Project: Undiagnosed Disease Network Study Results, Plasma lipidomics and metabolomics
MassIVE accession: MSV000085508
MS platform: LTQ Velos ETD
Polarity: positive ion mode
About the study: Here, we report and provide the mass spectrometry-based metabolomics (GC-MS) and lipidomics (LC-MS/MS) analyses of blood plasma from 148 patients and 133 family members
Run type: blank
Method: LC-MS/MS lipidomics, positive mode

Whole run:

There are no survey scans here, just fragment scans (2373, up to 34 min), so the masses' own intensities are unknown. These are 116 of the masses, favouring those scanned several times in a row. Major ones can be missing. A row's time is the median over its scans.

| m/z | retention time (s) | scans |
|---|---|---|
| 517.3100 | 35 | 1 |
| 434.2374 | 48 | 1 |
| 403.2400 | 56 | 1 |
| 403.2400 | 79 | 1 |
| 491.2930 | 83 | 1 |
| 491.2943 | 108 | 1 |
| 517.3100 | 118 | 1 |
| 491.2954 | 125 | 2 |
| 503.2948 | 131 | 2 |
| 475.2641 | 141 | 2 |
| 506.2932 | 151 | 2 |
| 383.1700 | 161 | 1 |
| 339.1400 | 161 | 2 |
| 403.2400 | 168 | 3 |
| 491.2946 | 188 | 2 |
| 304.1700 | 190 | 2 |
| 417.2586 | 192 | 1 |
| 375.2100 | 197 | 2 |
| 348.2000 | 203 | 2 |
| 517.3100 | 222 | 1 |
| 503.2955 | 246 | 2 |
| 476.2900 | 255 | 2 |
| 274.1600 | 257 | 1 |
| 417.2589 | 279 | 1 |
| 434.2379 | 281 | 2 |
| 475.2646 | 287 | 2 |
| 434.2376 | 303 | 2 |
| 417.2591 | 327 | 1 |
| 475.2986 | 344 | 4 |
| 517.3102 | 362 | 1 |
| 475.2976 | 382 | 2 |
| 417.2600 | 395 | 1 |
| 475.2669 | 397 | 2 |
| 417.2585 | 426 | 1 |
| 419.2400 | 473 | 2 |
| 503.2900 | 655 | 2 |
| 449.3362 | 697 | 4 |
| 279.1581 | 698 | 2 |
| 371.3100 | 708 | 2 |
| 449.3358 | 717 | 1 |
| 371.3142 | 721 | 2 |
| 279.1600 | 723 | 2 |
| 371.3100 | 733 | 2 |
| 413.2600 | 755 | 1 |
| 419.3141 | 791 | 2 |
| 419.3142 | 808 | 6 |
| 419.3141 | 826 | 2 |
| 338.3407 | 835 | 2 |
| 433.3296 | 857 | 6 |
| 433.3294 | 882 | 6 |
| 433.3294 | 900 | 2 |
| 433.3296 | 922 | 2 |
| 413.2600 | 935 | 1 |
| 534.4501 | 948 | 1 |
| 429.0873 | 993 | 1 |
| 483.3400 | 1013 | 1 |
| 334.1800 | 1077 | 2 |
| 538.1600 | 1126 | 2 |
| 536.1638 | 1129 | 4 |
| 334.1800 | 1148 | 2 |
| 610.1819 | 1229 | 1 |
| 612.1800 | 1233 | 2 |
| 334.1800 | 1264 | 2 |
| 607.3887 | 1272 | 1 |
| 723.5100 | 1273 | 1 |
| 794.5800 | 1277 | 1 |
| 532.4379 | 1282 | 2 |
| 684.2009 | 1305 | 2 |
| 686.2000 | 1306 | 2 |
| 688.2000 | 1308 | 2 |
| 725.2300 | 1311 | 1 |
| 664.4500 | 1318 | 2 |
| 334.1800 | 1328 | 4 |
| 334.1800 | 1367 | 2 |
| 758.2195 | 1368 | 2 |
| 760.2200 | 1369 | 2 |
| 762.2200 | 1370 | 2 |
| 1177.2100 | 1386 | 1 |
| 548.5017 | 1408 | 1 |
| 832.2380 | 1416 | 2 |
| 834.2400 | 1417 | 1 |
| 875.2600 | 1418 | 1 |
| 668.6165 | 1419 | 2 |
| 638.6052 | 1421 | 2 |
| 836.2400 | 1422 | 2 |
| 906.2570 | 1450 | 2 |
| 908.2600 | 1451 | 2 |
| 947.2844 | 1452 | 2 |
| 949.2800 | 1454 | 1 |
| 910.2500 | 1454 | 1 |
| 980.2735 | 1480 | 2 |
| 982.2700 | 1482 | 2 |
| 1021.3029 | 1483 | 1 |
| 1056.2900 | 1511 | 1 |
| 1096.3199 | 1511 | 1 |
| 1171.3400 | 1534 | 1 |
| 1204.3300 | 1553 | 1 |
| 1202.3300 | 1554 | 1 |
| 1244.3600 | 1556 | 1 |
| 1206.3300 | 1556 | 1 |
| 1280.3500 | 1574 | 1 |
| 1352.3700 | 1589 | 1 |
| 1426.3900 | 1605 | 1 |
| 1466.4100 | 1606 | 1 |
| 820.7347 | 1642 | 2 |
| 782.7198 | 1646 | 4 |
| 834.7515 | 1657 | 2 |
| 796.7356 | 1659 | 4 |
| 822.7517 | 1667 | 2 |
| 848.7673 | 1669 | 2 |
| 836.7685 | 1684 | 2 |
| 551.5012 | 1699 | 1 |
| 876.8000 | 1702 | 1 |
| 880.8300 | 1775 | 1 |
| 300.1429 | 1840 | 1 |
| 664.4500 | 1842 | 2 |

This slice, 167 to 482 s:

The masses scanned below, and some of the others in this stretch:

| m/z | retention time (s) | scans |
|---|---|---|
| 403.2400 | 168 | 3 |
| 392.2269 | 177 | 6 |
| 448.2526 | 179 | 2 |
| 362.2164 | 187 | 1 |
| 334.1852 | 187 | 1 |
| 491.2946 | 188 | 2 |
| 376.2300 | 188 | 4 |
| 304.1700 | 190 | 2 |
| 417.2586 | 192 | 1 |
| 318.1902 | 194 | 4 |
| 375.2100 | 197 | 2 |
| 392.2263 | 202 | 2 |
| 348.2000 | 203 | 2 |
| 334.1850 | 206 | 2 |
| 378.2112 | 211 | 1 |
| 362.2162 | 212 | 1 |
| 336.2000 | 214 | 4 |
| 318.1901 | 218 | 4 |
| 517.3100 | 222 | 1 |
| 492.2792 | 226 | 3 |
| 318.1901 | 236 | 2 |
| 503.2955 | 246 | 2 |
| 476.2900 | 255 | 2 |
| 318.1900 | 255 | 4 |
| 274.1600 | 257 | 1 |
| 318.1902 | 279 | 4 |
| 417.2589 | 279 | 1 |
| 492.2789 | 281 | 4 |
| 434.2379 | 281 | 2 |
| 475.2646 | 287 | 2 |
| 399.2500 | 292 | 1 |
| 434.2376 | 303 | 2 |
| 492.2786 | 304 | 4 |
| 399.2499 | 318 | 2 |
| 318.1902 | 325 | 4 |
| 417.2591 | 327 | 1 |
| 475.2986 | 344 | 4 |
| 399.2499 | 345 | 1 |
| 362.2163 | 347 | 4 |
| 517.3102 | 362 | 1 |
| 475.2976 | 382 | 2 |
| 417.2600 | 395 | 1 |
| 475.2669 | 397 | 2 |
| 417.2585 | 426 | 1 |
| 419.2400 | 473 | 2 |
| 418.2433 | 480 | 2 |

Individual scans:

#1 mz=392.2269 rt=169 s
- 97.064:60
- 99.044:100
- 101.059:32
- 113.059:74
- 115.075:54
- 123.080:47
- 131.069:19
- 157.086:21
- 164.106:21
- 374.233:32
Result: Ion formula probably C19H30N5O4+. This scan alone may not settle the call. Confidence 0.58.
Annotated peaks: 97.064: C6H9O+; 99.044: C5H7O2+; 101.059: C5H9O2+; 113.059: C6H9O2+; 115.075: C6H11O2+; 123.080: C8H11O+; 131.069: C6H11O3+; 157.086: C8H13O3+; 164.106: C10H14NO+

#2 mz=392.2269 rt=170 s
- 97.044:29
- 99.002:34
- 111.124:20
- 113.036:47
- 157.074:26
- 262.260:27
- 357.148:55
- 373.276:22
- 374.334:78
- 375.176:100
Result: Ion formula probably C19H30N5O4+. This scan alone may not settle the call. Much of the strong signal is not assigned to this ion.

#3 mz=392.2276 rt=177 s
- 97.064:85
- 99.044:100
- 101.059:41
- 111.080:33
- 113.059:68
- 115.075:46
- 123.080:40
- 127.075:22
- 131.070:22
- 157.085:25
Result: Ion formula probably C18H34NO8+. Confidence 0.64.
Annotated peaks: 97.064: C6H9O+; 99.044: C5H7O2+; 101.059: C5H9O2+; 111.080: C7H11O+; 113.059: C6H9O2+; 115.075: C6H11O2+; 123.080: C8H11O+; 127.075: C7H11O2+; 131.070: C6H11O3+; 157.085: C8H13O3+

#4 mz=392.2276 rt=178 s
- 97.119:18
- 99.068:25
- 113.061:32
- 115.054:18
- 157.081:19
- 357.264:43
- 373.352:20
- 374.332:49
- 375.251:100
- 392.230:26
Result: Ion formula probably C19H30N5O4+. This scan alone may not settle the call. Much of the strong signal is not assigned to this ion.

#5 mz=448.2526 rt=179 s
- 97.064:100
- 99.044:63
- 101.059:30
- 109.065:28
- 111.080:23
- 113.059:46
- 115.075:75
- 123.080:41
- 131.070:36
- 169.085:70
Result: Ion formula probably C21H38NO9+. Confidence 0.59.
Annotated peaks: 97.064: C6H9O+; 99.044: C5H7O2+; 101.059: C5H9O2+; 109.065: C7H9O+; 111.080: C7H11O+; 113.059: C6H9O2+; 115.075: C6H11O2+; 123.080: C8H11O+; 131.070: C6H11O3+; 169.085: C9H13O3+

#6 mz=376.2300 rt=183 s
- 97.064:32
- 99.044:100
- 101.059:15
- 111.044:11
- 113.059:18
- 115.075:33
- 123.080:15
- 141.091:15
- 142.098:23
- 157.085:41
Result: Formula candidates: C16H35NNaO7+, score 0.71; C18H34NO7+, score 0.29. The first would be C16H35NO7 as [M+Na]+. Assuming C16H35NNaO7+: fragment formulas: 157.085 C8H13O3+, 141.091 C8H13O2+, 123.080 C8H11O+, 115.075 C6H11O2+, 113.059 C6H9O2+, 111.044 C6H7O2+, 101.059 C5H9O2+, 99.044 C5H7O2+, 97.064 C6H9O+.

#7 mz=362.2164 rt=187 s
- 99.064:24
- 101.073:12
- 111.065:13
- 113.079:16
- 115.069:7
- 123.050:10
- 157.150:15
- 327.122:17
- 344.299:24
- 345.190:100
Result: Ion formula C17H32NO7+; adduct and structure open. This scan alone may not settle the call.

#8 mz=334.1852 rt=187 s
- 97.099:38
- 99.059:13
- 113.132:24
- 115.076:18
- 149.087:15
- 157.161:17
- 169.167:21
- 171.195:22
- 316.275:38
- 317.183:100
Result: Ion formula C15H28NO7+; adduct and structure open. This scan alone may not settle the call.

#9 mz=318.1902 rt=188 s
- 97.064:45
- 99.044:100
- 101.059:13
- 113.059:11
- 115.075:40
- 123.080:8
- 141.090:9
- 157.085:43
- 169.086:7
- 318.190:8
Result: Ion C15H28NO6+, likely [M+NH4]+ of C15H24O6; structure open. Confidence 0.93.
Annotated peaks: 97.064: C6H9O+; 99.044: C5H7O2+; 101.059: C5H9O2+; 113.059: C6H9O2+; 115.075: C6H11O2+; 123.080: C8H11O+; 141.090: C8H13O2+; 157.085: C8H13O3+; 169.086: C9H13O3+; 318.190: precursor

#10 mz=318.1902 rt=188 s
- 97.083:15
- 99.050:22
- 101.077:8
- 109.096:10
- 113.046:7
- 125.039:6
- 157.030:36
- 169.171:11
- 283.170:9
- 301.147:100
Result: Ion formula C15H28NO6+; adduct and structure open. This scan alone may not settle the call. Much of the strong signal is not assigned to this ion.

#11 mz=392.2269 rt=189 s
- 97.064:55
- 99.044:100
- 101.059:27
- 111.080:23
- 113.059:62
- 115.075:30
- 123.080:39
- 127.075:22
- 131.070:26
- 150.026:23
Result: Ion formula probably C18H34NO8+. Confidence 0.64.
Annotated peaks: 97.064: C6H9O+; 99.044: C5H7O2+; 101.059: C5H9O2+; 111.080: C7H11O+; 113.059: C6H9O2+; 115.075: C6H11O2+; 123.080: C8H11O+; 127.075: C7H11O2+; 131.070: C6H11O3+

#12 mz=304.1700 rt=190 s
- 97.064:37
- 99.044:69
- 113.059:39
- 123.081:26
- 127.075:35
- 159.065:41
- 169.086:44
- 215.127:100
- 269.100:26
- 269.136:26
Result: Unknown.

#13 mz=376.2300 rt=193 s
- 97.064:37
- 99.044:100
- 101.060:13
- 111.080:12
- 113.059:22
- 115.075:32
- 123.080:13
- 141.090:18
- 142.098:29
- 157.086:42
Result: Ion formula probably C18H34NO7+. This scan alone may not settle the call. Confidence 0.78.
Annotated peaks: 97.064: C6H9O+; 99.044: C5H7O2+; 101.060: C5H9O2+; 111.080: C7H11O+; 113.059: C6H9O2+; 115.075: C6H11O2+; 123.080: C8H11O+; 141.090: C8H13O2+; 157.086: C8H13O3+

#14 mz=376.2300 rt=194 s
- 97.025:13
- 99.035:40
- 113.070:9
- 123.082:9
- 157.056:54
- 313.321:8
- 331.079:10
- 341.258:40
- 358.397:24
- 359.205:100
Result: Ion formula probably C18H34NO7+. This scan alone may not settle the call. Much of the strong signal is not assigned to this ion.

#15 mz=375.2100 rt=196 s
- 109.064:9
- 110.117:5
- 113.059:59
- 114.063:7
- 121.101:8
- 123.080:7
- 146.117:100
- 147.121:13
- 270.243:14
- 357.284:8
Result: Small ions: 121.101 C9H13+. Formula candidates: C21H31N2O2S+, score 0.18.

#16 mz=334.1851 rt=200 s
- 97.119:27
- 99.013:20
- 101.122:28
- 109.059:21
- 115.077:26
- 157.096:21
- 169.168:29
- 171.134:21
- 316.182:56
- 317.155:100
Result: Ion formula probably C15H28NO7+. This scan alone may not settle the call. Much of the strong signal is not assigned to this ion.

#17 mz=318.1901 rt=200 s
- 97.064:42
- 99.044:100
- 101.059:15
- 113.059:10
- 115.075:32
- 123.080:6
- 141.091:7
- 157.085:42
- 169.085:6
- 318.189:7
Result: Ion C15H28NO6+, likely [M+NH4]+ of C15H24O6; structure open. Confidence 0.87.
Chance of each structure for C15H24O6 [M+NH4]+: CC=COC1C(C2COC(C)(C)O2)OC2OC(C)(C)OC21 (0.11); something else (0.89)
Annotated peaks: 97.064: C6H9O+; 99.044: C5H7O2+; 101.059: C5H9O2+; 113.059: C6H9O2+; 115.075: C6H11O2+; 123.080: C8H11O+; 141.091: C8H13O2+; 157.085: C8H13O3+; 169.085: C9H13O3+; 318.189: precursor

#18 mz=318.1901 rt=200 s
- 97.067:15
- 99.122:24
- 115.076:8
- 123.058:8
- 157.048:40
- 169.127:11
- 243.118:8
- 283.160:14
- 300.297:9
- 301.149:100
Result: Ion formula C15H28NO6+; adduct and structure open. This scan alone may not settle the call. Much of the strong signal is not assigned to this ion.

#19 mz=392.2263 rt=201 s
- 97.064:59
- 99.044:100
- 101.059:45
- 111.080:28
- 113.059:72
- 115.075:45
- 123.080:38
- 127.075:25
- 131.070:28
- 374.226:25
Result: Ion formula probably C18H34NO8+. Confidence 0.64.
Annotated peaks: 97.064: C6H9O+; 99.044: C5H7O2+; 101.059: C5H9O2+; 111.080: C7H11O+; 113.059: C6H9O2+; 115.075: C6H11O2+; 123.080: C8H11O+; 127.075: C7H11O2+; 131.070: C6H11O3+

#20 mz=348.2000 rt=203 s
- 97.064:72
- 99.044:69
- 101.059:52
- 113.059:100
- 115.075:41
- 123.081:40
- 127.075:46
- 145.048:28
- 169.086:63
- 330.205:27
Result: Ion C16H30NO7+, likely [M+NH4]+ of C16H26O7; structure open. Confidence 0.76.
Annotated peaks: 97.064: C6H9O+; 99.044: C5H7O2+; 101.059: C5H9O2+; 113.059: C6H9O2+; 115.075: C6H11O2+; 123.081: C8H11O+; 127.075: C7H11O2+; 145.048: C6H9O4+; 169.086: C9H13O3+

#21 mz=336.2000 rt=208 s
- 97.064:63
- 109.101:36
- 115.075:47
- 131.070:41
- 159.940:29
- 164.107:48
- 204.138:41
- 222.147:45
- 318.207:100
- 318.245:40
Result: Ion formula probably C15H30NO7+. This scan alone may not settle the call. Confidence 0.64.
Annotated peaks: 97.064: C6H9O+; 109.101: C8H13+; 115.075: C6H11O2+; 131.070: C6H11O3+; 164.107: C10H14NO+; 204.138: C13H18NO+

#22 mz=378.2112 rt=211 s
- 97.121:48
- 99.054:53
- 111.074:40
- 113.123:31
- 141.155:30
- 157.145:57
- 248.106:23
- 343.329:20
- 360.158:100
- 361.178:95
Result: Ion formula probably C17H32NO8+. This scan alone may not settle the call. Much of the strong signal is not assigned to this ion.

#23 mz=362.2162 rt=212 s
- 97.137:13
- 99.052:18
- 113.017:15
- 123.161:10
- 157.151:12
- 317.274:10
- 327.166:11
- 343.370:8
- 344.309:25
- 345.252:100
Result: Ion formula C17H32NO7+; adduct and structure open. This scan alone may not settle the call. Much of the strong signal is not assigned to this ion.

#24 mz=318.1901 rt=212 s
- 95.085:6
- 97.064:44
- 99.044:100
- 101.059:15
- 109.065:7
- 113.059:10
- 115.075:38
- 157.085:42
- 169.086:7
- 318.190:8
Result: Ion C15H28NO6+, likely [M+NH4]+ of C15H24O6; structure open. Confidence 0.87.
Chance of each structure for C15H24O6 [M+NH4]+: CC=COC1C(C2COC(C)(C)O2)OC2OC(C)(C)OC21 (0.11); something else (0.89)
Annotated peaks: 95.085: C7H11+; 97.064: C6H9O+; 99.044: C5H7O2+; 101.059: C5H9O2+; 109.065: C7H9O+; 113.059: C6H9O2+; 115.075: C6H11O2+; 157.085: C8H13O3+; 169.086: C9H13O3+; 318.190: precursor

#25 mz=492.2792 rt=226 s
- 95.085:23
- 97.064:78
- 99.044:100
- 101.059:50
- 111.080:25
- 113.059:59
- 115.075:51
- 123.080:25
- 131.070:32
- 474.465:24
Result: Ion formula C23H42NO10+; adduct and structure open. Confidence 0.95.
Annotated peaks: 95.085: C7H11+; 97.064: C6H9O+; 99.044: C5H7O2+; 101.059: C5H9O2+; 111.080: C7H11O+; 113.059: C6H9O2+; 115.075: C6H11O2+; 123.080: C8H11O+; 131.070: C6H11O3+

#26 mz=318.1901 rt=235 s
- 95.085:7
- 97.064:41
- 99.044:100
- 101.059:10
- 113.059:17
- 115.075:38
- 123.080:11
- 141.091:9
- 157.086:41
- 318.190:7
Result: Ion C15H28NO6+, likely [M+NH4]+ of C15H24O6; structure open. Confidence 0.93.
Annotated peaks: 95.085: C7H11+; 97.064: C6H9O+; 99.044: C5H7O2+; 101.059: C5H9O2+; 113.059: C6H9O2+; 115.075: C6H11O2+; 123.080: C8H11O+; 141.091: C8H13O2+; 157.086: C8H13O3+; 318.190: precursor

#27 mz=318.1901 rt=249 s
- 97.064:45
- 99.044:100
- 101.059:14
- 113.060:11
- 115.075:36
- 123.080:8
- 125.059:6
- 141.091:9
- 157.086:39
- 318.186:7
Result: Ion C15H28NO6+, likely [M+NH4]+ of C15H24O6; structure open. Confidence 0.93.
Annotated peaks: 97.064: C6H9O+; 99.044: C5H7O2+; 101.059: C5H9O2+; 113.060: C6H9O2+; 115.075: C6H11O2+; 123.080: C8H11O+; 125.059: C7H9O2+; 141.091: C8H13O2+; 157.086: C8H13O3+

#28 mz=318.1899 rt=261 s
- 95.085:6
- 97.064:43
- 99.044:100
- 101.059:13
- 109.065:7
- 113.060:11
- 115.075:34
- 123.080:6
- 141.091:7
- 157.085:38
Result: Ion formula C15H28NO6+; adduct and structure open. Confidence 0.99.
Annotated peaks: 95.085: C7H11+; 97.064: C6H9O+; 99.044: C5H7O2+; 101.059: C5H9O2+; 109.065: C7H9O+; 113.060: C6H9O2+; 115.075: C6H11O2+; 123.080: C8H11O+; 141.091: C8H13O2+; 157.085: C8H13O3+

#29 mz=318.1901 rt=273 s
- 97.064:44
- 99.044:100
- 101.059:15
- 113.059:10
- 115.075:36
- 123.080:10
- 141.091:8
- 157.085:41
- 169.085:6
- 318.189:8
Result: Ion formula C15H28NO6+; adduct and structure open. Confidence 0.98.
Annotated peaks: 97.064: C6H9O+; 99.044: C5H7O2+; 101.059: C5H9O2+; 113.059: C6H9O2+; 115.075: C6H11O2+; 123.080: C8H11O+; 141.091: C8H13O2+; 157.085: C8H13O3+; 169.085: C9H13O3+; 318.189: precursor

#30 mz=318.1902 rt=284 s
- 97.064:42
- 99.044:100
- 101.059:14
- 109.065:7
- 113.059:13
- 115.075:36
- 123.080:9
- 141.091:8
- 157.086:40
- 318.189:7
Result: Ion C15H28NO6+, likely [M+NH4]+ of C15H24O6; structure open. Confidence 0.93.
Annotated peaks: 97.064: C6H9O+; 99.044: C5H7O2+; 101.059: C5H9O2+; 109.065: C7H9O+; 113.059: C6H9O2+; 115.075: C6H11O2+; 123.080: C8H11O+; 141.091: C8H13O2+; 157.086: C8H13O3+; 318.189: precursor

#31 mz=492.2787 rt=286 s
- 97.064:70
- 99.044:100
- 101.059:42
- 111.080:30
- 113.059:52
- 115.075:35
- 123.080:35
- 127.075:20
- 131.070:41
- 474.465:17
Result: Ion formula C23H42NO10+; adduct and structure open. Confidence 0.95.
Annotated peaks: 97.064: C6H9O+; 99.044: C5H7O2+; 101.059: C5H9O2+; 111.080: C7H11O+; 113.059: C6H9O2+; 115.075: C6H11O2+; 123.080: C8H11O+; 127.075: C7H11O2+; 131.070: C6H11O3+

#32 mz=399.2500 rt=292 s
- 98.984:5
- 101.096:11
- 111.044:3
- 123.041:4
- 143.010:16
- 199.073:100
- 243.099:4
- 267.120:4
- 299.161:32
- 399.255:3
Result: C18H39O7P, [M+H]+: Tri(butoxyethyl)phosphate or an isomer (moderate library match). CCCCOCCOP(=O)(OCCOCCCC)OCCOCCCC. Belongs to Organic acids and derivatives / Organic phosphoric acids and derivatives.
Annotated peaks: 98.984: H4O4P+; 101.096: C6H13O+; 143.010: C2H8O5P+; 199.073: C6H16O5P+; 243.099: C8H20O6P+; 299.161: C12H28O6P+; 399.255: precursor

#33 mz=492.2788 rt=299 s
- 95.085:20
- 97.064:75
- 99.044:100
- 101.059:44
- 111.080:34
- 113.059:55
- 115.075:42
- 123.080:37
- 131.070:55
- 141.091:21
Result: Ion formula C23H42NO10+; adduct and structure open. Confidence 0.95.
Annotated peaks: 95.085: C7H11+; 97.064: C6H9O+; 99.044: C5H7O2+; 101.059: C5H9O2+; 111.080: C7H11O+; 113.059: C6H9O2+; 115.075: C6H11O2+; 123.080: C8H11O+; 131.070: C6H11O3+; 141.091: C8H13O2+

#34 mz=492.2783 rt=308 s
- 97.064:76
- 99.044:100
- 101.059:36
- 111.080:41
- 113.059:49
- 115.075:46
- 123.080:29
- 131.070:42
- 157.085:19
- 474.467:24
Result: Ion formula C23H42NO10+; adduct and structure open. Confidence 0.95.
Annotated peaks: 97.064: C6H9O+; 99.044: C5H7O2+; 101.059: C5H9O2+; 111.080: C7H11O+; 113.059: C6H9O2+; 115.075: C6H11O2+; 123.080: C8H11O+; 131.070: C6H11O3+; 157.085: C8H13O3+

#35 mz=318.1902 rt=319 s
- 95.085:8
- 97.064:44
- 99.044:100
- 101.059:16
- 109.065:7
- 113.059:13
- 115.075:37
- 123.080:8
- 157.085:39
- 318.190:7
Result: Ion formula C15H28NO6+; adduct and structure open. Confidence 0.98.
Annotated peaks: 95.085: C7H11+; 97.064: C6H9O+; 99.044: C5H7O2+; 101.059: C5H9O2+; 109.065: C7H9O+; 113.059: C6H9O2+; 115.075: C6H11O2+; 123.080: C8H11O+; 157.085: C8H13O3+; 318.190: precursor

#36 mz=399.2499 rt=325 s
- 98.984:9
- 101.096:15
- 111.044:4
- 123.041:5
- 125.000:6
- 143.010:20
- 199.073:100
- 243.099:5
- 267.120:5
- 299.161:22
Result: Tentative: Tri(butoxyethyl)phosphate (C18H39O7P, [M+H]+), CCCCOCCOP(=O)(OCCOCCCC)OCCOCCCC, or a close isomer. Belongs to Organic acids and derivatives / Organic phosphoric acids and derivatives.
Annotated peaks: 98.984: H4O4P+; 101.096: C6H13O+; 125.000: C2H6O4P+; 143.010: C2H8O5P+; 199.073: C6H16O5P+; 243.099: C8H20O6P+; 299.161: C12H28O6P+

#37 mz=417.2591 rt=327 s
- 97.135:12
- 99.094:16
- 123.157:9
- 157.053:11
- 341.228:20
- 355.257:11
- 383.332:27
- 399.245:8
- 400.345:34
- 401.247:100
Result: Unknown.

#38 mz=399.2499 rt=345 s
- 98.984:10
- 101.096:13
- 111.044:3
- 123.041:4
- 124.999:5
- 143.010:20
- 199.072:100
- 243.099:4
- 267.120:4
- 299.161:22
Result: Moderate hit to Tri(butoxyethyl)phosphate, CCCCOCCOP(=O)(OCCOCCCC)OCCOCCCC; C18H39O7P as [M+H]+. The formula is firmer than the structure. Compound class: Organic acids and derivatives / Organic phosphoric acids and derivatives.
Annotated peaks: 98.984: H4O4P+; 101.096: C6H13O+; 124.999: C2H6O4P+; 143.010: C2H8O5P+; 199.072: C6H16O5P+; 243.099: C8H20O6P+; 299.161: C12H28O6P+

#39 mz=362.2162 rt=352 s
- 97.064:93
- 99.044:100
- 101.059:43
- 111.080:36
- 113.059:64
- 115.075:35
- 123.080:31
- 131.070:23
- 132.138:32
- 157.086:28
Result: Ion formula C17H32NO7+; adduct and structure open. Confidence 0.97.
Annotated peaks: 97.064: C6H9O+; 99.044: C5H7O2+; 101.059: C5H9O2+; 111.080: C7H11O+; 113.059: C6H9O2+; 115.075: C6H11O2+; 123.080: C8H11O+; 131.070: C6H11O3+; 157.086: C8H13O3+

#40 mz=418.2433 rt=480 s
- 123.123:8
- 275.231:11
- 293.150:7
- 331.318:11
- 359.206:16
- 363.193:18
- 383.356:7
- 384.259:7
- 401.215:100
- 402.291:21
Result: Losses from the precursor: NH3 to 401.215.

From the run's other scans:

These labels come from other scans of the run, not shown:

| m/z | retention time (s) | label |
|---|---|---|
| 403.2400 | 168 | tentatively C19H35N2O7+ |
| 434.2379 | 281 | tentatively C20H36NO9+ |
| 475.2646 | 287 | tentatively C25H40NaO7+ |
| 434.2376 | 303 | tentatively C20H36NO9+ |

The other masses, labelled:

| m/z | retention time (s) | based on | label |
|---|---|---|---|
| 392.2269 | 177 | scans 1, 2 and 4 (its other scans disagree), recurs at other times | tentatively C19H30N5O4+ (perhaps background, or a peak's tail) |
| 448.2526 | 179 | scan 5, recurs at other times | tentatively C21H38NO9+ (perhaps background, or a peak's tail) |
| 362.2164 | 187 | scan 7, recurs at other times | probably C17H32NO7+ (perhaps background, or a peak's tail) |
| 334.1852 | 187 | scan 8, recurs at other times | probably C15H28NO7+ (perhaps background, or a peak's tail) |
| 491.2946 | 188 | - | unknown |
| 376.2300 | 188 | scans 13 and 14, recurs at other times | tentatively C18H34NO7+ (perhaps background, or a peak's tail) |
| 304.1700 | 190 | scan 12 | unknown |
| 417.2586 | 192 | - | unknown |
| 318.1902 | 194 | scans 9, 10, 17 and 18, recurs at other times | probably C15H24O6 [M+NH4]+ (perhaps background, or a peak's tail) |
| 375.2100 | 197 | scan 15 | unknown |
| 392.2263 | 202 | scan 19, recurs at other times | tentatively C18H34NO8+ (perhaps background, or a peak's tail) |
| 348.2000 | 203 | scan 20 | probably C16H26O7 [M+NH4]+ |
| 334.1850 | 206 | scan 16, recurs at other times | tentatively C15H28NO7+ (the spectrum may be mixed) (perhaps background, or a peak's tail) |
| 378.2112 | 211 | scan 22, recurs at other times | tentatively C17H32NO8+ (the spectrum may be mixed) (perhaps background, or a peak's tail) |
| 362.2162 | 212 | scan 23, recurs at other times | probably C17H32NO7+ (the spectrum may be mixed) (perhaps background, or a peak's tail) |
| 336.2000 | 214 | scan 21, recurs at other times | tentatively C15H30NO7+ (perhaps background, or a peak's tail) |
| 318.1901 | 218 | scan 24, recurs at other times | probably C15H24O6 [M+NH4]+ (perhaps background, or a peak's tail) |
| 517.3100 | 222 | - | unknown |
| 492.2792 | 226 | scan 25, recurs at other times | C23H42NO10+ (perhaps background, or a peak's tail) |
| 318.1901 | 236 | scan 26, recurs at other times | probably C15H24O6 [M+NH4]+ (perhaps background, or a peak's tail) |
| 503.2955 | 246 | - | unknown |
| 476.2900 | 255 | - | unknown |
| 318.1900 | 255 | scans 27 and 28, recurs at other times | probably C15H24O6 [M+NH4]+ (perhaps background, or a peak's tail) |
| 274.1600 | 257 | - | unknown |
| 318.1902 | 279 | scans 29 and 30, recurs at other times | probably C15H24O6 [M+NH4]+ (perhaps background, or a peak's tail) |
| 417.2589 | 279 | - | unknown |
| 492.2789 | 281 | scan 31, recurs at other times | C23H42NO10+ (perhaps background, or a peak's tail) |
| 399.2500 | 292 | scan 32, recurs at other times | tentatively Tri(butoxyethyl)phosphate or an isomer, C18H39O7P [M+H]+, usually a lab contaminant (perhaps background, or a peak's tail) |
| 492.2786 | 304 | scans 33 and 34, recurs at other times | C23H42NO10+ (perhaps background, or a peak's tail) |
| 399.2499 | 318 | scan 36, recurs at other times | tentatively Tri(butoxyethyl)phosphate or an isomer, C18H39O7P [M+H]+, usually a lab contaminant (perhaps background, or a peak's tail) |
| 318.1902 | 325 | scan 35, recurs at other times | C15H28NO6+ (perhaps background, or a peak's tail) |
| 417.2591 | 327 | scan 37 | unknown |
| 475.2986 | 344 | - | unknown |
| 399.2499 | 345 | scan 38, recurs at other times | tentatively Tri(butoxyethyl)phosphate or an isomer, C18H39O7P [M+H]+, usually a lab contaminant (perhaps background, or a peak's tail) |
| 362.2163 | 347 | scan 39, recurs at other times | C17H32NO7+ (perhaps background, or a peak's tail) |
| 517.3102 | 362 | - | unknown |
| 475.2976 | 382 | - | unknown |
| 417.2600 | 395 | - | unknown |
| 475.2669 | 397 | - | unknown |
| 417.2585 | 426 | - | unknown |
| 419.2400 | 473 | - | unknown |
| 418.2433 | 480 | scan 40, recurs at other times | unknown (perhaps background, or a peak's tail) |